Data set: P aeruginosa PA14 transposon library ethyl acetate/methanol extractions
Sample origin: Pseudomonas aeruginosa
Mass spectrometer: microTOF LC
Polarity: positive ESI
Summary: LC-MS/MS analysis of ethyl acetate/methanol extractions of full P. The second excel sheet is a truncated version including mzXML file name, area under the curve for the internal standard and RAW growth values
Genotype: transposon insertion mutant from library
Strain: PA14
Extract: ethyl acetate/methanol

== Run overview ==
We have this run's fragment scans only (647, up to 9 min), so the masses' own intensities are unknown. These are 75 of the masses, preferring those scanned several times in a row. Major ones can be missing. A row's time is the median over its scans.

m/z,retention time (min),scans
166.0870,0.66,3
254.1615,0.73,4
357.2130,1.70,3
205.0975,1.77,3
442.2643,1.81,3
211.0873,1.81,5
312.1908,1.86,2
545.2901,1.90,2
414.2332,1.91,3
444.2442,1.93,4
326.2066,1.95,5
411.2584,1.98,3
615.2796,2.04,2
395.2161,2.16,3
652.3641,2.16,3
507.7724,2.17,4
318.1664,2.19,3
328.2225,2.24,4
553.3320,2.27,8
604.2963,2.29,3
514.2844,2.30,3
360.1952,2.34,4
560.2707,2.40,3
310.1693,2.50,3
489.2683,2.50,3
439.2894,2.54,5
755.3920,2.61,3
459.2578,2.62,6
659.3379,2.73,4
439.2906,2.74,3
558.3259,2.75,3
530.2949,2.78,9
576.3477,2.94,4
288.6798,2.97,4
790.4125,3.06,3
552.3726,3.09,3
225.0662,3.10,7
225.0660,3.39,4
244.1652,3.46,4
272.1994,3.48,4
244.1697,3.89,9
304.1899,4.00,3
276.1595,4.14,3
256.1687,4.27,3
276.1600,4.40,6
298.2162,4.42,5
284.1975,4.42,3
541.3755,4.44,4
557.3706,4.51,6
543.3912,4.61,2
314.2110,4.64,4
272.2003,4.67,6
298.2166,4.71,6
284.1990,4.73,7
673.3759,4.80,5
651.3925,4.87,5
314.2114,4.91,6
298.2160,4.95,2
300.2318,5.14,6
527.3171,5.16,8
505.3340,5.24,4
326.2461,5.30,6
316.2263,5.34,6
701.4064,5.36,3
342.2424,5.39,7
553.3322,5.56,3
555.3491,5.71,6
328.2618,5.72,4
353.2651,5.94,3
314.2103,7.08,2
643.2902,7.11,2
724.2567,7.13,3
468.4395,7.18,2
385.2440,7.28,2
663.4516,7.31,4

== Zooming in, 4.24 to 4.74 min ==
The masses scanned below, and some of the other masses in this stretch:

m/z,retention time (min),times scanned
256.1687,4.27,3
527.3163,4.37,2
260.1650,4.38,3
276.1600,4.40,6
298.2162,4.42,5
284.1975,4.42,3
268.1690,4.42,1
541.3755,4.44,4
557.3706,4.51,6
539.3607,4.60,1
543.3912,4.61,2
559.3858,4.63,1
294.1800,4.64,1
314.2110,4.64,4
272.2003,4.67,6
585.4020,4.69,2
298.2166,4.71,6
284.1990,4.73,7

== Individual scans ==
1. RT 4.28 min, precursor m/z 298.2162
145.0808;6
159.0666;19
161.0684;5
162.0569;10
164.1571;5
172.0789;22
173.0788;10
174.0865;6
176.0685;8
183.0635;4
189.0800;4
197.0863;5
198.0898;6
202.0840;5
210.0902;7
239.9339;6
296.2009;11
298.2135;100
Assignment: Composition C20H28NO+; not identified further.

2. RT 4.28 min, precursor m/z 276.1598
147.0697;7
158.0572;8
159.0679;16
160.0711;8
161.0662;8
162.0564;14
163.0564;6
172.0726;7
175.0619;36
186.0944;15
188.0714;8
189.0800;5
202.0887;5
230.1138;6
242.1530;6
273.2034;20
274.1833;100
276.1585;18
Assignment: Composition C16H22NO3+; not identified further. A better scan would help confirm this. Some main peaks are unassigned, so the spectrum may be mixed.

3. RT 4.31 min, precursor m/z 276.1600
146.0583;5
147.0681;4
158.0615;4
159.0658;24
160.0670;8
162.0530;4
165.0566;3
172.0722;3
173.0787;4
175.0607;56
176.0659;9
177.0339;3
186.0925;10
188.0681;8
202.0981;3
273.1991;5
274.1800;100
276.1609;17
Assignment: Composition C16H22NO3+; not identified further. A better scan would help confirm this. Some main peaks are unassigned, so the spectrum may be mixed.

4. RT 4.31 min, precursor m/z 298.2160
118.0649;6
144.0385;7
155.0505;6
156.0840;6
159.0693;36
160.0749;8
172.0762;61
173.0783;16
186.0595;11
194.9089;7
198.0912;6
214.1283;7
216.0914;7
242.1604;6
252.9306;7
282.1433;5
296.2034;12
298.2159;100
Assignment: C20H28NO+; most likely C20H27NO as [M+H]+. No structure assigned. Confidence 0.86. Class: Quinolines and derivatives.
Candidates for C20H27NO [M+H]+, with the chance of each: 2-[(Z)-undec-4-enyl]-1H-quinolin-4-one, CCCCCCC=CCCCc1cc(=O)c2ccccc2[nH]1, p=0.21; 2-undec-3-enyl-1H-quinolin-4-one, CCCCCCCC=CCCc1cc(=O)c2ccccc2[nH]1, p=0.05; something else, p=0.74
Fragment ions: 118.0649: C8H8N+ (loss of C12H20O); 155.0505: C11H7O+ (loss of C9H21N); 172.0762: C11H10NO+ (loss of C9H18); 198.0912: C13H12NO+ (loss of C7H16); 298.2159: precursor

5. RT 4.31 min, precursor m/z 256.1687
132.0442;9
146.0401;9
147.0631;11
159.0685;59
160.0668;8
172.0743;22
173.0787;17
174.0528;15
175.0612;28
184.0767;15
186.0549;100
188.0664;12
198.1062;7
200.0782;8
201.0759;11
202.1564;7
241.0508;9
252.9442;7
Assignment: Composition C17H22NO+; not identified further. Possibly formed in the source. Some main peaks are unassigned, so the spectrum may be mixed.

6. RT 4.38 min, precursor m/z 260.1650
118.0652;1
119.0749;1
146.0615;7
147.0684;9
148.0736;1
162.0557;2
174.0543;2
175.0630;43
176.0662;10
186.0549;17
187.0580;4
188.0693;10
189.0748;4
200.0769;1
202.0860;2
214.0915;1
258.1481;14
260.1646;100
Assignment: C16H22NO2+; most likely C16H21NO2 as [M+H]+. No structure assigned. Confidence 0.77.
Candidates for C16H21NO2 [M+H]+, with the chance of each: 2-heptyl-3-hydroxy-4(1H)-Quinolone, CCCCCCCc1nc2ccccc2c(O)c1O, p=0.38; something else, p=0.62
Fragment ions: 146.0615: C9H8NO+ (loss of C7H14O); 162.0557: C9H8NO2+ (loss of C7H14); 174.0543: C10H8NO2+ (loss of C6H14); 188.0693: C11H10NO2+ (loss of C5H12); 202.0860: C12H12NO2+ (loss of C4H10); 260.1646: precursor

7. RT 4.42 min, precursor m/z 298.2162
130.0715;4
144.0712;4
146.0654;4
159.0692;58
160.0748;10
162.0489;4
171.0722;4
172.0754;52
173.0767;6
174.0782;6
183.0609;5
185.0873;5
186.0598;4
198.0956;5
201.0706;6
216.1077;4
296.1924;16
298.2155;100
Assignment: Best ion formula, uncertain: C20H28NO+. A better scan would help confirm this. Confidence 0.85.
Candidates for C20H27NO [M+H]+, with the chance of each: 2-undec-3-enyl-1H-quinolin-4-one, CCCCCCCC=CCCc1cc(=O)c2ccccc2[nH]1, p=0.05; 2-[(Z)-undec-4-enyl]-1H-quinolin-4-one, CCCCCCC=CCCCc1cc(=O)c2ccccc2[nH]1, p=0.04; 2-dec-2-enyl-3-methyl-1H-quinolin-4-one, CCCCCCCC=CCc1[nH]c2ccccc2c(=O)c1C (in silico), p=0.03; something else, p=0.88
Fragment ions: 172.0754: C11H10NO+ (loss of C9H18); 298.2155: precursor

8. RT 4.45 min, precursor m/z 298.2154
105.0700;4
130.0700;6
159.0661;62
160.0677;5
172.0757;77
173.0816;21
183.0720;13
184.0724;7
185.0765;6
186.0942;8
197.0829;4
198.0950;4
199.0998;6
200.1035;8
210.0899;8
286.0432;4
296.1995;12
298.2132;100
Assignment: Tentatively CCCCCCCCC=CCc1cc(=O)c2ccccc2[nH]1 or a related isomer (C20H27NO, [M+H]+). Confidence 0.64. Class: Quinolines and derivatives.
Candidates for C20H27NO [M+H]+, with the chance of each: CCCCCCCCC=CCc1cc(=O)c2ccccc2[nH]1, p=0.50; 2-[(E)-dec-1-enyl]-1-methylquinolin-4-one, CCCCCCCCC=Cc1cc(=O)c2ccccc2n1C, p=0.06; 2-octyl-1-prop-1-enylquinolin-4-one, CC=Cn1c(CCCCCCCC)cc(=O)c2ccccc21, p=0.04; something else, p=0.40
Fragment ions: 105.0700: C8H9+ (loss of C12H19NO); 172.0757: C11H10NO+ (loss of C9H18); 298.2132: precursor

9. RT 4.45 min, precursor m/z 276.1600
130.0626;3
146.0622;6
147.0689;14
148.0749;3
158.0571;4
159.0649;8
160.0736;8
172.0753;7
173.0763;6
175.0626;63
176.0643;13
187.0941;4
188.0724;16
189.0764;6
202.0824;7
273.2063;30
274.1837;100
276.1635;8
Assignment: C16H22NO3+; most likely C16H21NO3 as [M+H]+. No structure assigned. Some main peaks are unassigned, so the spectrum may be mixed.

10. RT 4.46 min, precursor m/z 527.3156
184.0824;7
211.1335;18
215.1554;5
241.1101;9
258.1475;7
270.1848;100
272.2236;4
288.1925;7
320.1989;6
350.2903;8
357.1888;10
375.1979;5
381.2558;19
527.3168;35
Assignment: Tentatively Rha-C10-C10, CCCCCCCC(CC(=O)O)OC(=O)CC(CCCCCCC)OC1OC(C)C(O)C(O)C1O or a related isomer (C26H48O9, [M+Na]+). A better scan would help confirm this. Confidence 0.53.
Fragment ions: 211.1335: C12H19O3+; 527.3168: precursor

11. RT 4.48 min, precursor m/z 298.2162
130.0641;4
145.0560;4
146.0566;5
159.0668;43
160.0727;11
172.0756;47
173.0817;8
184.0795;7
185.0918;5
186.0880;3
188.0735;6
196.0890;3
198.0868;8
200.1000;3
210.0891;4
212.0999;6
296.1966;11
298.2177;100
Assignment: C20H28NO+; most likely C20H27NO as [M+H]+. No structure assigned. A better scan would help confirm this. Confidence 0.73.
Fragment ions: 130.0641: C9H8N+ (loss of C11H20O); 172.0756: C11H10NO+ (loss of C9H18); 298.2177: precursor

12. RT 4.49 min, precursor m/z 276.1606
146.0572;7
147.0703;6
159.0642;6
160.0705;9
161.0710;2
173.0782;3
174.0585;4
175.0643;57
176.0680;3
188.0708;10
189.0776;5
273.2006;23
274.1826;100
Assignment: Composition C16H22NO3+; not identified further. A better scan would help confirm this. Some main peaks are unassigned, so the spectrum may be mixed.

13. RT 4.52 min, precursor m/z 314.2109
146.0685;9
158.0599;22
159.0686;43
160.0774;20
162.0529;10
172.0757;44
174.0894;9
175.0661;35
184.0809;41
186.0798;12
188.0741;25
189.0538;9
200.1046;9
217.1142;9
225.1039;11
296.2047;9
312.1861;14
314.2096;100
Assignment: Composition C20H28NO2+; not identified further.

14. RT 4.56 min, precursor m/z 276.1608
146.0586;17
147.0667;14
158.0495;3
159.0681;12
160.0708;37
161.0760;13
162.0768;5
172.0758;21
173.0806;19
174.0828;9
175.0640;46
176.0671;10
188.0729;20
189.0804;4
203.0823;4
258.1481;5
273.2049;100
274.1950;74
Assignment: Best ion formula, uncertain: C16H22NO3+. Some main peaks are unassigned, so the spectrum may be mixed.

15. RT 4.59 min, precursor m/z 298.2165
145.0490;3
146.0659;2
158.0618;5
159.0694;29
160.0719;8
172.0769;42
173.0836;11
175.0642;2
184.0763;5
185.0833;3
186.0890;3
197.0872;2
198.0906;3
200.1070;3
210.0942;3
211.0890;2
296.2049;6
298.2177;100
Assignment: Tentatively CCCCCCCCC=CCc1cc(=O)c2ccccc2[nH]1 or a related isomer (C20H27NO, [M+H]+). Confidence 0.51.
Fragment ions: 158.0618: C10H8NO+ (loss of C10H20); 172.0769: C11H10NO+ (loss of C9H18); 184.0763: C12H10NO+ (loss of C8H18); 198.0906: C13H12NO+ (loss of C7H16); 200.1070: C13H14NO+ (loss of C7H14); 298.2177: precursor

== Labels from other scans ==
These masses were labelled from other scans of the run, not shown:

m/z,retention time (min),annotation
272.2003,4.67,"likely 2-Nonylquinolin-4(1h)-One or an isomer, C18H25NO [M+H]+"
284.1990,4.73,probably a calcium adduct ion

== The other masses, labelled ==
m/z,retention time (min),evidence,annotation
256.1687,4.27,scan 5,probably C17H22NO+ (the spectrum may be mixed)
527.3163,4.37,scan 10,"tentatively Rha-C10-C10 or an isomer, C26H48O9 [M+Na]+"
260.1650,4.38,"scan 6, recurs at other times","probably C16H21NO2 [M+H]+ (perhaps background, or a peak's tail)"
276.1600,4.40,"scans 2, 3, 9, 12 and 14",probably C16H21NO3 [M+H]+ (the spectrum may be mixed)
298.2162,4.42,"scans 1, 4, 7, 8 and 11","tentatively CCCCCCCCC=CCc1cc(=O)c2ccccc2[nH]1 or an isomer, C20H27NO [M+H]+"
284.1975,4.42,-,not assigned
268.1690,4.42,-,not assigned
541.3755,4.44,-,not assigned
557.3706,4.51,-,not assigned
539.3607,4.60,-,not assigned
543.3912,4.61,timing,probably [2M+H]+ of the molecule that gives 272.2003 (likely 2-Nonylquinolin-4(1h)-One or an isomer)
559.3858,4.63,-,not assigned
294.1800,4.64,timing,probably [M+Na]+ of the molecule that gives 272.2003 (likely 2-Nonylquinolin-4(1h)-One or an isomer)
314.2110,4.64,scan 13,probably C20H28NO2+
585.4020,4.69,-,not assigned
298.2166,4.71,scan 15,"tentatively CCCCCCCCC=CCc1cc(=O)c2ccccc2[nH]1 or an isomer, C20H27NO [M+H]+"

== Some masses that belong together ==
- At 4.67 min, 3 masses probably come from one molecule, likely 2-Nonylquinolin-4(1h)-One or an isomer (C18H25NO): 272.2003 [M+H]+, 294.1800 [M+Na]+ and 543.3912 [2M+H]+.